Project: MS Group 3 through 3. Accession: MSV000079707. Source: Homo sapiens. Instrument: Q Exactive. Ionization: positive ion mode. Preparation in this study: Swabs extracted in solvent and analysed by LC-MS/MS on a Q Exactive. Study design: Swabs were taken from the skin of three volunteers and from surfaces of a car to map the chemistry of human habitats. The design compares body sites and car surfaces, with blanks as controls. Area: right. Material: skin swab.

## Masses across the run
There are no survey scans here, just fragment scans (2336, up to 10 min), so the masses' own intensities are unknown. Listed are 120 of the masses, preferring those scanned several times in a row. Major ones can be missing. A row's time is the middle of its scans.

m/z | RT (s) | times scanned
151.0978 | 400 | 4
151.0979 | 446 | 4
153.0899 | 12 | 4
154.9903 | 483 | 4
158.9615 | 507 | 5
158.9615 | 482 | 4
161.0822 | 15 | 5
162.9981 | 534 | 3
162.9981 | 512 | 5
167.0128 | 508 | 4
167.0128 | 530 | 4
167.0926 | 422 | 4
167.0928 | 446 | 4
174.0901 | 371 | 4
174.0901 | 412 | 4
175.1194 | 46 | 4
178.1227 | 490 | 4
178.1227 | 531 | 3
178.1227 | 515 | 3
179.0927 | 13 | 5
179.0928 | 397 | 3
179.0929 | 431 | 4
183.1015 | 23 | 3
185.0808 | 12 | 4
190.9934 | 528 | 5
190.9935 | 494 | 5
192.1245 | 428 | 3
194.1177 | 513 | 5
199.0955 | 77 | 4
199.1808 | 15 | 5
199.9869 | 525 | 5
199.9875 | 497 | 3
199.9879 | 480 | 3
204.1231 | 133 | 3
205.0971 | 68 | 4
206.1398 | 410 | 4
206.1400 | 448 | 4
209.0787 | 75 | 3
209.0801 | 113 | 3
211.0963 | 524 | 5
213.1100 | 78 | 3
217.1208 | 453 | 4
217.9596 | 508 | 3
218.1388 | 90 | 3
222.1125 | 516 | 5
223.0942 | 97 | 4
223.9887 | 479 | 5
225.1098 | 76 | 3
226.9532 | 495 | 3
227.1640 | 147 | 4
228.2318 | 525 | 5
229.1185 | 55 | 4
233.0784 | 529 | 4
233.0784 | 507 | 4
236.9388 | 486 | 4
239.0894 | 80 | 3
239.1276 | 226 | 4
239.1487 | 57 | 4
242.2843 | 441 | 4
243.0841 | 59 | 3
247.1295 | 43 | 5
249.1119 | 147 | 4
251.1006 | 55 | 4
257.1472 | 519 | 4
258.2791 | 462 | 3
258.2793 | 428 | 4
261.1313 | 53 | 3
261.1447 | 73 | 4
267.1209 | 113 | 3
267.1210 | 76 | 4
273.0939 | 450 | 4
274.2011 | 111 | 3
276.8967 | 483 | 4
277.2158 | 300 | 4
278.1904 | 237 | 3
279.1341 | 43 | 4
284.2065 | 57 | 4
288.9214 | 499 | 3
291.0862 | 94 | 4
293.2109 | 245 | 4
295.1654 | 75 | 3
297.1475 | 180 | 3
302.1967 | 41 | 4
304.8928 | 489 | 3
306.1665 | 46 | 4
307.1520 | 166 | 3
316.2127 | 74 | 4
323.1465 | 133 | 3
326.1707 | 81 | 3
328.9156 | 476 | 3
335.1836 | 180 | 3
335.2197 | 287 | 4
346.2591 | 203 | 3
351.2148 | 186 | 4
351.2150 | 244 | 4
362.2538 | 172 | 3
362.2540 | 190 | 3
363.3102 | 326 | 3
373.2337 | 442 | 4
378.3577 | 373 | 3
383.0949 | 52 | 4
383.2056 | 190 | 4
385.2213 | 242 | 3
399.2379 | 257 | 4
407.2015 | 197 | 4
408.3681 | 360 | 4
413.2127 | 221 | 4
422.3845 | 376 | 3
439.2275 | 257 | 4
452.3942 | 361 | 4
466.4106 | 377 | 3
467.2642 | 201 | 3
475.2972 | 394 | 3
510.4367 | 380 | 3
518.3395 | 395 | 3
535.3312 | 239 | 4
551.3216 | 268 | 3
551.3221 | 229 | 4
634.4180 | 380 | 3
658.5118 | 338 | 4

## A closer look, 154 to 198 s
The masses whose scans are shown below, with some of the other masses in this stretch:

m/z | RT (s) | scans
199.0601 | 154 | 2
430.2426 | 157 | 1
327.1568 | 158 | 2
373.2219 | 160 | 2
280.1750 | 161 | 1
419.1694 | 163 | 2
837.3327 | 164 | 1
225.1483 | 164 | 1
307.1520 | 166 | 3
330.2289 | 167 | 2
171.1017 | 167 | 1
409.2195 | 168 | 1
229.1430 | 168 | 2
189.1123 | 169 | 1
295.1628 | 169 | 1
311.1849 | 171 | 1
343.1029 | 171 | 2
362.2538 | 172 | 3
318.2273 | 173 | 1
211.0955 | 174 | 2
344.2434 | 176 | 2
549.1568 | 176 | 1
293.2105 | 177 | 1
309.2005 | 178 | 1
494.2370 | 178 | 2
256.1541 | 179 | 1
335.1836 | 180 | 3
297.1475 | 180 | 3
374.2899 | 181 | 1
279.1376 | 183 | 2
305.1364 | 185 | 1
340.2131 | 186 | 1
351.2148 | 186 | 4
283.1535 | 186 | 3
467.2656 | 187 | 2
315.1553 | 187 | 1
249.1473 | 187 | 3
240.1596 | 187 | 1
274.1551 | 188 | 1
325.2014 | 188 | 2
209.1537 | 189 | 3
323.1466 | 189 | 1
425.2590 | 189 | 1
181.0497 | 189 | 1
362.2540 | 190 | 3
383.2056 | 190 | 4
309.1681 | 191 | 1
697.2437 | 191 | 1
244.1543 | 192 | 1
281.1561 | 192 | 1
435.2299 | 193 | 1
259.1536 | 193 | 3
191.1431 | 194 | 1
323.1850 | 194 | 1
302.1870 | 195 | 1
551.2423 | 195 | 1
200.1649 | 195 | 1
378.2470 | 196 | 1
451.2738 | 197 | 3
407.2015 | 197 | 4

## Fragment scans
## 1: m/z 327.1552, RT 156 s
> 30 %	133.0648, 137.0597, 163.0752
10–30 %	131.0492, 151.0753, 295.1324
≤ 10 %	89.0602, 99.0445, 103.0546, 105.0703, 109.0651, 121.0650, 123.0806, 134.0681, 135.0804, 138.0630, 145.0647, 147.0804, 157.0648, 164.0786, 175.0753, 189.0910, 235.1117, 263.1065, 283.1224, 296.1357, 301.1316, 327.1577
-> Ion formula probably C15H23N2O6+. Another ion of the same compound would help confirm this. (p = 0.65).
Fragment ions: m/z 327.1577 precursor; m/z 163.0752 C10H11O2+; m/z 151.0753 C9H11O2+; m/z 145.0647 C10H9O+; m/z 137.0597 C8H9O2+; m/z 135.0804 C9H11O+; m/z 133.0648 C9H9O+; m/z 131.0492 C9H7O+; m/z 121.0650 C8H9O+; m/z 109.0651 C7H9O+; m/z 103.0546 C8H7+; m/z 89.0602 C4H9O2+

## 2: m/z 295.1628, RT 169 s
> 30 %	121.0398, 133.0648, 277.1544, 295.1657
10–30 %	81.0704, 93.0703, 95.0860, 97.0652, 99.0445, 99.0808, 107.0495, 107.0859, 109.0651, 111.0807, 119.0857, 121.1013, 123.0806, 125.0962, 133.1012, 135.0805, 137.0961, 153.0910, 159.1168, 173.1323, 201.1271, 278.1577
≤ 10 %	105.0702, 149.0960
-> C15H23N2O4+; most likely C15H22N2O4 as [M+H]+. No structure assigned. (p = 0.70).
Fragment ions: m/z 295.1657 precursor; m/z 277.1544 C15H21N2O3+; m/z 201.1271 C14H17O+; m/z 173.1323 C13H17+; m/z 159.1168 C12H15+; m/z 153.0910 C9H13O2+; m/z 149.0960 C10H13O+; m/z 137.0961 C9H13O+; m/z 135.0805 C9H11O+; m/z 133.1012 C10H13+; m/z 133.0648 C9H9O+; m/z 121.1013 C9H13+; m/z 121.0398 C6H5N2O+; m/z 119.0857 C9H11+; m/z 111.0807 C7H11O+; m/z 109.0651 C7H9O+; m/z 107.0859 C8H11+; m/z 107.0495 C7H7O+; m/z 105.0702 C8H9+; m/z 99.0808 C6H11O+; m/z 99.0445 C5H7O2+; m/z 97.0652 C6H9O+; m/z 95.0860 C7H11+; m/z 93.0703 C7H9+; m/z 81.0704 C6H9+

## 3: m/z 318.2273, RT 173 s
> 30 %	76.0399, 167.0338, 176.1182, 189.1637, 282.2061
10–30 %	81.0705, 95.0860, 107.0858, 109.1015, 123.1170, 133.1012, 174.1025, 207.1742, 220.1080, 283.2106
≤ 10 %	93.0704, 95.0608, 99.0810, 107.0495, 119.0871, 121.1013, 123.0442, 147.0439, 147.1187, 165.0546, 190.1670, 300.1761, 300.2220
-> Ion formula probably C16H32NO5+. (p = 0.51).
Fragment ions: m/z 282.2061 C16H28NO3+; m/z 207.1742 C14H23O+; m/z 189.1637 C14H21+; m/z 165.0546 C9H9O3+; m/z 147.0439 C9H7O2+; m/z 133.1012 C10H13+; m/z 123.1170 C9H15+; m/z 123.0442 C7H7O2+; m/z 121.1013 C9H13+; m/z 109.1015 C8H13+; m/z 107.0858 C8H11+; m/z 107.0495 C7H7O+; m/z 99.0810 C6H11O+; m/z 95.0860 C7H11+; m/z 93.0704 C7H9+; m/z 81.0705 C6H9+; m/z 76.0399 C2H6NO2+

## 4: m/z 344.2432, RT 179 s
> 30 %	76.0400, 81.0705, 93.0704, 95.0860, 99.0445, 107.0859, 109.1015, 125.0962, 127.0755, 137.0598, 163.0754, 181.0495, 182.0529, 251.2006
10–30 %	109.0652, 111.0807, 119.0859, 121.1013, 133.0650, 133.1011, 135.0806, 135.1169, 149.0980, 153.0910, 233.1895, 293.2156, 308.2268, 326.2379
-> Ion formula probably C18H34NO5+. (p = 0.56).
Fragment ions: m/z 251.2006 C16H27O2+; m/z 233.1895 C16H25O+; m/z 181.0495 C9H9O4+; m/z 163.0754 C10H11O2+; m/z 153.0910 C9H13O2+; m/z 137.0598 C8H9O2+; m/z 135.1169 C10H15+; m/z 135.0806 C9H11O+; m/z 133.1011 C10H13+; m/z 133.0650 C9H9O+; m/z 127.0755 C7H11O2+; m/z 121.1013 C9H13+; m/z 119.0859 C9H11+; m/z 111.0807 C7H11O+; m/z 109.1015 C8H13+; m/z 109.0652 C7H9O+; m/z 107.0859 C8H11+; m/z 99.0445 C5H7O2+; m/z 95.0860 C7H11+; m/z 93.0704 C7H9+; m/z 81.0705 C6H9+; m/z 76.0400 C2H6NO2+
Possible structures for C18H33NO5 [M+H]+ (probability): O=C(O)CNC(=O)CCCCCCCCC(=O)CCCCCCO (in silico): 0.13; none of these: 0.87

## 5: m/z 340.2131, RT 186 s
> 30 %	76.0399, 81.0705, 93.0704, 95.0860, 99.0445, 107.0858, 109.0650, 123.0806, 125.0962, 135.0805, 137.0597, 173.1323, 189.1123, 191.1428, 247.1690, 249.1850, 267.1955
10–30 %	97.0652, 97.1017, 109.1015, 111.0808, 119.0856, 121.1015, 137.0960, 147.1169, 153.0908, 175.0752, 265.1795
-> Ion formula probably C18H30NO5+. (p = 0.77).
Fragment ions: m/z 267.1955 C16H27O3+; m/z 265.1795 C16H25O3+; m/z 249.1850 C16H25O2+; m/z 247.1690 C16H23O2+; m/z 191.1428 C13H19O+; m/z 189.1123 C9H17O4+; m/z 175.0752 C11H11O2+; m/z 173.1323 C13H17+; m/z 153.0908 C9H13O2+; m/z 147.1169 C11H15+; m/z 137.0960 C9H13O+; m/z 137.0597 C8H9O2+; m/z 135.0805 C9H11O+; m/z 121.1015 C9H13+; m/z 119.0856 C9H11+; m/z 111.0808 C7H11O+; m/z 109.1015 C8H13+; m/z 109.0650 C7H9O+; m/z 107.0858 C8H11+; m/z 99.0445 C5H7O2+; m/z 97.1017 C7H13+; m/z 97.0652 C6H9O+; m/z 95.0860 C7H11+; m/z 93.0704 C7H9+; m/z 81.0705 C6H9+; m/z 76.0399 C2H6NO2+

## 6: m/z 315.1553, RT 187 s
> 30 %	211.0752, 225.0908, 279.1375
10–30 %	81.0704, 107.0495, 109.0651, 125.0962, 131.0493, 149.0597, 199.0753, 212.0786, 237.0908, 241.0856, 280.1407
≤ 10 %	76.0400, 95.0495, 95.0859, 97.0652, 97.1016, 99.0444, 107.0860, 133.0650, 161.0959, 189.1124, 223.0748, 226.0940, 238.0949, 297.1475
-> By mass alone: 109.0651 C7H9O+, 107.0860 C8H11+, 107.0495 C7H7O+, 99.0444 C5H7O2+, 97.1016 C7H13+, 97.0652 C6H9O+, 95.0859 C7H11+, 95.0495 C6H7O+, 81.0704 C6H9+, 76.0400 C2H6NO2+. Formula: undetermined. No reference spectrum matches.

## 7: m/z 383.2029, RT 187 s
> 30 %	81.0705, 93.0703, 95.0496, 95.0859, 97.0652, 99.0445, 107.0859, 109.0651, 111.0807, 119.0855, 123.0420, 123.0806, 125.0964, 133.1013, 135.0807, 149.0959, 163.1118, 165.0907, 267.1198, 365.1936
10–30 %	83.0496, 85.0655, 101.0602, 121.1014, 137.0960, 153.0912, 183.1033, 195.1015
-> Losses from the precursor: H2O to 365.1936. By mass alone: 163.1118 C11H15O+, 135.0807 C9H11O+, 133.1013 C10H13+, 121.1014 C9H13+, 119.0855 C9H11+, 111.0807 C7H11O+, 109.0651 C7H9O+, 107.0859 C8H11+, 101.0602 C5H9O2+, 99.0445 C5H7O2+, 97.0652 C6H9O+, 95.0859 C7H11+, 95.0496 C6H7O+, 93.0703 C7H9+, 85.0655 C5H9O+, 83.0496 C5H7O+, 81.0705 C6H9+. Ranked ion formulas (unconfirmed): C15H31N2O9+ 0.48; C18H32NaO7+ 0.10. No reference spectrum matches.

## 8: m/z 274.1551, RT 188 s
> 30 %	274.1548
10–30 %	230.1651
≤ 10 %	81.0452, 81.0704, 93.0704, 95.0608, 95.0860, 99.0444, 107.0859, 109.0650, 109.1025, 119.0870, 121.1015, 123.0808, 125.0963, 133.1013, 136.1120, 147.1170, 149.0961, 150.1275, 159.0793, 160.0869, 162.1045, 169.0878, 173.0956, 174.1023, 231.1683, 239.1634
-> Ion formula probably C15H20N3O2+. The call may need more than this one scan. (p = 0.56).
Fragment ions: m/z 274.1548 precursor; m/z 230.1651 C14H20N3+; m/z 174.1023 C10H12N3+; m/z 173.0956 C12H13O+; m/z 169.0878 C12H11N+•; m/z 160.0869 C9H10N3+; m/z 159.0793 C9H9N3+•; m/z 150.1275 C10H16N+; m/z 149.0961 C10H13O+; m/z 147.1170 C11H15+; m/z 136.1120 C9H14N+; m/z 133.1013 C10H13+; m/z 121.1015 C9H13+; m/z 109.0650 C7H9O+; m/z 107.0859 C8H11+; m/z 99.0444 C5H7O2+; m/z 95.0860 C7H11+; m/z 95.0608 C5H7N2+; m/z 93.0704 C7H9+; m/z 81.0704 C6H9+; m/z 81.0452 C4H5N2+

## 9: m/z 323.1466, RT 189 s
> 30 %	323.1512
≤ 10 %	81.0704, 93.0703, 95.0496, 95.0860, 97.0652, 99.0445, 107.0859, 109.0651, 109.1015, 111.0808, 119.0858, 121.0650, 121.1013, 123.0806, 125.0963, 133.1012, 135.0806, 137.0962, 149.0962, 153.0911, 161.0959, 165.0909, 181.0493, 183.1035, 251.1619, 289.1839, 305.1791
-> By mass alone: 149.0962 C10H13O+, 137.0962 C9H13O+, 135.0806 C9H11O+, 133.1012 C10H13+, 121.1013 C9H13+, 121.0650 C8H9O+, 119.0858 C9H11+, 111.0808 C7H11O+, 109.1015 C8H13+, 109.0651 C7H9O+, 107.0859 C8H11+, 99.0445 C5H7O2+, 97.0652 C6H9O+, 95.0860 C7H11+, 95.0496 C6H7O+, 93.0703 C7H9+, 81.0704 C6H9+. Ranked ion formulas (unconfirmed): C15H24NaO6+ 0.11. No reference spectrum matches.

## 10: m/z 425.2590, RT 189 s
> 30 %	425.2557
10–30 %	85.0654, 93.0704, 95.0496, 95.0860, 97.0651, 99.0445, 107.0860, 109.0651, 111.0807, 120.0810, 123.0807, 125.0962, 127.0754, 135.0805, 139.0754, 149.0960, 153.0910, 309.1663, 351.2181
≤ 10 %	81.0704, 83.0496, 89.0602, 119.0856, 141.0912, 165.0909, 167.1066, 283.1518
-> By mass alone: 141.0912 C8H13O2+, 135.0805 C9H11O+, 127.0754 C7H11O2+, 120.0810 C8H10N+, 119.0856 C9H11+, 111.0807 C7H11O+, 109.0651 C7H9O+, 107.0860 C8H11+, 99.0445 C5H7O2+, 97.0651 C6H9O+, 95.0860 C7H11+, 95.0496 C6H7O+, 93.0704 C7H9+, 89.0602 C4H9O2+, 85.0654 C5H9O+, 83.0496 C5H7O+, 81.0704 C6H9+. Often a marker: 120.0810 (phenylalanine immonium), 89.0602 (polyethylene glycol unit); isomers are possible. Formula: undetermined. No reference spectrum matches.

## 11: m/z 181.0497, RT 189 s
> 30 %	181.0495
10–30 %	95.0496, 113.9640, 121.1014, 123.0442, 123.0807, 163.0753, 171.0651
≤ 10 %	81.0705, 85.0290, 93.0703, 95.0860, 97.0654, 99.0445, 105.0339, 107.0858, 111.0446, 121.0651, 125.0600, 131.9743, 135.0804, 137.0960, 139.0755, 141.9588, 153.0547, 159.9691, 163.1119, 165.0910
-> Ion formula C9H9O4+; adduct and structure open.

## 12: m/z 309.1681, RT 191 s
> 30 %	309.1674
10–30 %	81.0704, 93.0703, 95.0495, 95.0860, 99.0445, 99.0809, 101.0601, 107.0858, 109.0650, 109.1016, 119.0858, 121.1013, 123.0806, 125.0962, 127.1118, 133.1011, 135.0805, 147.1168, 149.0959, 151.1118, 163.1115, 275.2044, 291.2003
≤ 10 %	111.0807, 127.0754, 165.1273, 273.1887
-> Losses from the precursor: C6H10O4 to 163.1115. By mass alone: 147.1168 C11H15+, 135.0805 C9H11O+, 133.1011 C10H13+, 127.1118 C8H15O+, 127.0754 C7H11O2+, 121.1013 C9H13+, 119.0858 C9H11+, 111.0807 C7H11O+, 109.1016 C8H13+, 109.0650 C7H9O+, 107.0858 C8H11+, 101.0601 C5H9O2+, 99.0809 C6H11O+, 99.0445 C5H7O2+, 95.0860 C7H11+, 95.0495 C6H7O+, 93.0703 C7H9+, 81.0704 C6H9+. Ranked ion formulas (unconfirmed): C17H25O5+ 0.29. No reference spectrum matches.

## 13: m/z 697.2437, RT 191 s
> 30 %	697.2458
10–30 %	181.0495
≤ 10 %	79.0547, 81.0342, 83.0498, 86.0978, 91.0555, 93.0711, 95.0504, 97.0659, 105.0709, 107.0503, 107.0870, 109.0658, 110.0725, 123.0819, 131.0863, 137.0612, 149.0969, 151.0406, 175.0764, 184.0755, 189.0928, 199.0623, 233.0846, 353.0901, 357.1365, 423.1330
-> By mass alone: 149.0969 C10H13O+, 131.0863 C10H11+, 83.0498 C5H7O+, 81.0342 C5H5O+, 79.0547 C6H7+. Formula: undetermined. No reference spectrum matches.

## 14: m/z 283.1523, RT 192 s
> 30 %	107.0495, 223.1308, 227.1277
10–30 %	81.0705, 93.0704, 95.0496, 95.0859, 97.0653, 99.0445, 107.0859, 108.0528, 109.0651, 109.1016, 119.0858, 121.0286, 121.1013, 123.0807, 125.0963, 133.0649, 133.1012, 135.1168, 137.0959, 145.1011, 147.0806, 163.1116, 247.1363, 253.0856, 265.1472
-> C15H23O5+; most likely C15H22O5 as [M+H]+. No structure assigned. (p = 0.88).
Fragment ions: m/z 227.1277 C12H19O4+; m/z 163.1116 C11H15O+; m/z 147.0806 C10H11O+; m/z 145.1011 C11H13+; m/z 137.0959 C9H13O+; m/z 135.1168 C10H15+; m/z 133.1012 C10H13+; m/z 133.0649 C9H9O+; m/z 121.1013 C9H13+; m/z 121.0286 C7H5O2+; m/z 119.0858 C9H11+; m/z 109.1016 C8H13+; m/z 109.0651 C7H9O+; m/z 107.0859 C8H11+; m/z 107.0495 C7H7O+; m/z 99.0445 C5H7O2+; m/z 97.0653 C6H9O+; m/z 95.0859 C7H11+; m/z 95.0496 C6H7O+; m/z 93.0704 C7H9+; m/z 81.0705 C6H9+
Possible structures for C15H22O5 [M+H]+ (probability): artemisinin, CC1CCC2C(C)C(=O)OC3OC4(C)CCC1C32OO4: 0.27; (1-acetyloxy-5-hydroxy-2-methyl-2-adamantyl) acetate, CC(=O)OC12CC3CC(CC(O)(C3)C1)C2(C)OC(C)=O: 0.04; CC1CCC2C(C)C(=O)OC3OC(C)C4CC1C32OO4: 0.03; none of these: 0.66

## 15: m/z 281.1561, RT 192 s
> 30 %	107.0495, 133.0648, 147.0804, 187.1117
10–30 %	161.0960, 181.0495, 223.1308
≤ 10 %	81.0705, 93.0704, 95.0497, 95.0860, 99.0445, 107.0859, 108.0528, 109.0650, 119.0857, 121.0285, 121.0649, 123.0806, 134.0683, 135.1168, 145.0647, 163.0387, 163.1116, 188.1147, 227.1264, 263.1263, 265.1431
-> By mass alone: 121.0649 C8H9O+, 109.0650 C7H9O+, 107.0495 C7H7O+, 99.0445 C5H7O2+, 95.0860 C7H11+, 93.0704 C7H9+, 81.0705 C6H9+. Ranked ion formulas (unconfirmed): C16H25O2S+ 0.36. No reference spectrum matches.

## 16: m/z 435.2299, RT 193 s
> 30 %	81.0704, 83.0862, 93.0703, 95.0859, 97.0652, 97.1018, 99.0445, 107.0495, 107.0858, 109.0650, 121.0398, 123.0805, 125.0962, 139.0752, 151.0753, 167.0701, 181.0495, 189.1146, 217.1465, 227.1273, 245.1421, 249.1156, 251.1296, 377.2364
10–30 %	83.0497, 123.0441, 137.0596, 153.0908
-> By mass alone: 123.0441 C7H7O2+, 109.0650 C7H9O+, 107.0858 C8H11+, 107.0495 C7H7O+, 99.0445 C5H7O2+, 97.1018 C7H13+, 97.0652 C6H9O+, 95.0859 C7H11+, 93.0703 C7H9+, 83.0862 C6H11+, 83.0497 C5H7O+, 81.0704 C6H9+. Formula: undetermined. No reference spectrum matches.

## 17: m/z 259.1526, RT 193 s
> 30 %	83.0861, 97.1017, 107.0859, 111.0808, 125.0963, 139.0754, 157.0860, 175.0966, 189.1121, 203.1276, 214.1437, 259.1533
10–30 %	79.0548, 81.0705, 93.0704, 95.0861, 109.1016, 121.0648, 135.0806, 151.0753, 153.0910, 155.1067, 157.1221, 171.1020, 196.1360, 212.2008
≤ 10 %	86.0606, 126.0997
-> Ion formula probably C13H23O5+. (p = 0.63).
Fragment ions: m/z 259.1533 precursor; m/z 203.1276 C10H19O4+; m/z 189.1121 C9H17O4+; m/z 175.0966 C8H15O4+; m/z 171.1020 C9H15O3+; m/z 157.1221 C9H17O2+; m/z 157.0860 C8H13O3+; m/z 155.1067 C9H15O2+; m/z 153.0910 C9H13O2+; m/z 139.0754 C8H11O2+; m/z 135.0806 C9H11O+; m/z 121.0648 C8H9O+; m/z 111.0808 C7H11O+; m/z 109.1016 C8H13+; m/z 107.0859 C8H11+; m/z 97.1017 C7H13+; m/z 95.0861 C7H11+; m/z 93.0704 C7H9+; m/z 83.0861 C6H11+; m/z 81.0705 C6H9+; m/z 79.0548 C6H7+

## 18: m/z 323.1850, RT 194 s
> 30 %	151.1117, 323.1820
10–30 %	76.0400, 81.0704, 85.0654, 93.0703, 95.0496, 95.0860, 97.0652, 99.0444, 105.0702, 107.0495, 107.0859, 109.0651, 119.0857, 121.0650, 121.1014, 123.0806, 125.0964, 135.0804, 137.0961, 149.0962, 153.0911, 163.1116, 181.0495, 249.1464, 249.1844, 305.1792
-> Losses from the precursor: C2H2O3 to 249.1844. By mass alone: 149.0962 C10H13O+, 121.1014 C9H13+, 121.0650 C8H9O+, 119.0857 C9H11+, 109.0651 C7H9O+, 107.0859 C8H11+, 107.0495 C7H7O+, 105.0702 C8H9+, 99.0444 C5H7O2+, 97.0652 C6H9O+, 95.0860 C7H11+, 95.0496 C6H7O+, 93.0703 C7H9+, 85.0654 C5H9O+, 81.0704 C6H9+, 76.0400 C2H6NO2+. Formula: undetermined. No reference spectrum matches.

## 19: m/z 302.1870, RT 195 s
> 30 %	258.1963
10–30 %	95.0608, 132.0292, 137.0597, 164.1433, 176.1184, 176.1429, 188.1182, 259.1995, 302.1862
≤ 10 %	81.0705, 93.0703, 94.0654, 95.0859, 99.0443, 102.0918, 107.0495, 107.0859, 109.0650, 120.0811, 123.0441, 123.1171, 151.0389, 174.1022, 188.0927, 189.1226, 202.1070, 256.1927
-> Ranked ion formulas (unconfirmed): C17H24N3O2+ 0.53. The first would be C17H23N3O2 as [M+H]+. Under C17H24N3O2+: assigned ions: 258.1963 C16H24N3+, 188.1182 C11H14N3+, 176.1429 C12H18N+, 176.1184 C10H14N3+, 164.1433 C11H18N+, 137.0597 C8H9O2+, 107.0495 C7H7O+, 95.0859 C7H11+, 95.0608 C5H7N2+, 94.0654 C6H8N+, 81.0705 C6H9+. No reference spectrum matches.

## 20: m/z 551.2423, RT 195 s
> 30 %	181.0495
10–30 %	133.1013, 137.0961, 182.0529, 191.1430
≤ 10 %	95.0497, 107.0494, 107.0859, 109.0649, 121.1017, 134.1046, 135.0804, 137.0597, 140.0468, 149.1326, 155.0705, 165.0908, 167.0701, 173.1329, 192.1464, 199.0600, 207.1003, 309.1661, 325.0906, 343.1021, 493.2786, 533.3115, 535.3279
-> By mass alone: 137.0961 C9H13O+, 133.1013 C10H13+. Formula: undetermined. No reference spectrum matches.

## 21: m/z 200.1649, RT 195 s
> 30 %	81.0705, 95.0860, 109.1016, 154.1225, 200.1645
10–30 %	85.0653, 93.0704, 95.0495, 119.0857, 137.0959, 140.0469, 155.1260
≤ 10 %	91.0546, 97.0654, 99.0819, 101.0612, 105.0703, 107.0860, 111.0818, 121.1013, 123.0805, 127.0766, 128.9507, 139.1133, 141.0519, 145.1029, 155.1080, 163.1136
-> C11H22NO2+; most likely C11H21NO2 as [M+H]+. No structure assigned. (p = 0.76).
Fragment ions: m/z 200.1645 precursor; m/z 154.1225 C9H16NO+; m/z 137.0959 C9H13O+; m/z 121.1013 C9H13+; m/z 119.0857 C9H11+; m/z 109.1016 C8H13+; m/z 107.0860 C8H11+; m/z 105.0703 C8H9+; m/z 97.0654 C6H9O+; m/z 95.0860 C7H11+; m/z 95.0495 C6H7O+; m/z 93.0704 C7H9+; m/z 91.0546 C7H7+; m/z 85.0653 C5H9O+; m/z 81.0705 C6H9+

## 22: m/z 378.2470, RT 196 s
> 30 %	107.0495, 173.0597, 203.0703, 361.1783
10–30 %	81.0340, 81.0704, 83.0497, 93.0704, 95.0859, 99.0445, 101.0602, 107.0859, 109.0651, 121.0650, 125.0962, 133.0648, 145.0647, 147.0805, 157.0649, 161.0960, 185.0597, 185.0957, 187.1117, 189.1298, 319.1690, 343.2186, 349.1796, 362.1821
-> Ion formula probably C18H36NO7+. Another ion of the same compound would help confirm this. (p = 0.56).
Fragment ions: m/z 203.0703 C12H11O3+; m/z 187.1117 C13H15O+; m/z 185.0957 C13H13O+; m/z 185.0597 C12H9O2+; m/z 173.0597 C11H9O2+; m/z 161.0960 C11H13O+; m/z 157.0649 C11H9O+; m/z 147.0805 C10H11O+; m/z 145.0647 C10H9O+; m/z 133.0648 C9H9O+; m/z 121.0650 C8H9O+; m/z 109.0651 C7H9O+; m/z 107.0859 C8H11+; m/z 107.0495 C7H7O+; m/z 101.0602 C5H9O2+; m/z 99.0445 C5H7O2+; m/z 95.0859 C7H11+; m/z 93.0704 C7H9+; m/z 83.0497 C5H7O+; m/z 81.0704 C6H9+; m/z 81.0340 C5H5O+

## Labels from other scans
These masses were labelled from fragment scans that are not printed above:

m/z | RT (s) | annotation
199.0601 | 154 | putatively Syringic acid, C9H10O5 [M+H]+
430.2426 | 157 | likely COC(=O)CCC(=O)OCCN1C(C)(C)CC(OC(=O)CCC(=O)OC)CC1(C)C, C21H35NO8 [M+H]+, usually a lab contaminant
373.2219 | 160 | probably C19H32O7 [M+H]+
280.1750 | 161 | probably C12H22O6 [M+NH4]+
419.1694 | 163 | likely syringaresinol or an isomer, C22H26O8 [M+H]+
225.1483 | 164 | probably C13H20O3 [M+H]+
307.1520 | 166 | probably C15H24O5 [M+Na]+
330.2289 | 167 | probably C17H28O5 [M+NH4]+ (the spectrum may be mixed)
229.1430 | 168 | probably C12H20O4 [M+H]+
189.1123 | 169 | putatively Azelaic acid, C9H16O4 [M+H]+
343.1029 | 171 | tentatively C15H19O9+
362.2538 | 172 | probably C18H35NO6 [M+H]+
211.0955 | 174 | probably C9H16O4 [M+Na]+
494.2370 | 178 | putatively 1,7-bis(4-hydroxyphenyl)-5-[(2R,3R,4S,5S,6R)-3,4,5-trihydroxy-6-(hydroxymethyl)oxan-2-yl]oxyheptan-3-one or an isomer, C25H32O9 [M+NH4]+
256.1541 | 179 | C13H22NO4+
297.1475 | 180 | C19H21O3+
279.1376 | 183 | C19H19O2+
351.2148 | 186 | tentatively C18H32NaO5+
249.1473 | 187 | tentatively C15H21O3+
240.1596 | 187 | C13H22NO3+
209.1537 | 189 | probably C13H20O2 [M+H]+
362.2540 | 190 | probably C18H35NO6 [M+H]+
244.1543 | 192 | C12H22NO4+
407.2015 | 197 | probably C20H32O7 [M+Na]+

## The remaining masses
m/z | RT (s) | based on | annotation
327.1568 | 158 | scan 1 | tentatively C15H23N2O6+
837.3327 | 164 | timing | probably [2M+H]+ of the molecule that gives 419.1694 (likely syringaresinol or an isomer)
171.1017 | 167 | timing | probably [M+H-H2O]+ of the molecule that gives 189.1123 (putatively Azelaic acid)
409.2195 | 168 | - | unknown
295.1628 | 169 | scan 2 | probably C15H22N2O4 [M+H]+
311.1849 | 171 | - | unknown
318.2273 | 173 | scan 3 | tentatively C16H32NO5+
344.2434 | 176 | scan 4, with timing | probably [M+H-H2O]+ of the molecule that gives 362.2538 (C18H35NO6)
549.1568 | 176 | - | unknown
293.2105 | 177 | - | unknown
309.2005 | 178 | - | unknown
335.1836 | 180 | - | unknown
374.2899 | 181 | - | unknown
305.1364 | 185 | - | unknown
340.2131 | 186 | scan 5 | tentatively C18H30NO5+
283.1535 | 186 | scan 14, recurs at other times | probably C15H22O5 [M+H]+ (perhaps background, or a peak's tail)
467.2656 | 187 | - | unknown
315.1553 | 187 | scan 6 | unknown
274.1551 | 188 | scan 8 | tentatively C15H20N3O2+
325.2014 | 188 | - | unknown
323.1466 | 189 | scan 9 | unknown
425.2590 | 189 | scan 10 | unknown
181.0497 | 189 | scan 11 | probably C9H9O4+
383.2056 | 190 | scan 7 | unknown
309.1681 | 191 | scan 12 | unknown
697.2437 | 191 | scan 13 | unknown
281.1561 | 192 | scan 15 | unknown
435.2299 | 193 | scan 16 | unknown
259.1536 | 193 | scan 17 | tentatively C13H23O5+
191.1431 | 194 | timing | probably [M+H-H2O]+ of the molecule that gives 209.1537 (C13H20O2)
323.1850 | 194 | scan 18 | unknown
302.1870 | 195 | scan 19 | unknown
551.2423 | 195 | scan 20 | unknown
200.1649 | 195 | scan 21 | probably C11H21NO2 [M+H]+
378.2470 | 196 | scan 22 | tentatively C18H36NO7+
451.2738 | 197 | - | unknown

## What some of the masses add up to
- At 163 s, 2 masses probably come from one molecule, likely syringaresinol or an isomer (C22H26O8): 419.1694 [M+H]+ and 837.3327 [2M+H]+.
- At 169 s, 2 masses probably come from one molecule, putatively Azelaic acid (C9H16O4): 189.1123 [M+H]+ and 171.1017 [M+H-H2O]+.
- At 172 s, 2 masses probably come from one molecule, C18H35NO6: 362.2538 [M+H]+ and 344.2434 [M+H-H2O]+.
- At 189 s, 2 masses probably come from one molecule, C13H20O2: 209.1537 [M+H]+ and 191.1431 [M+H-H2O]+.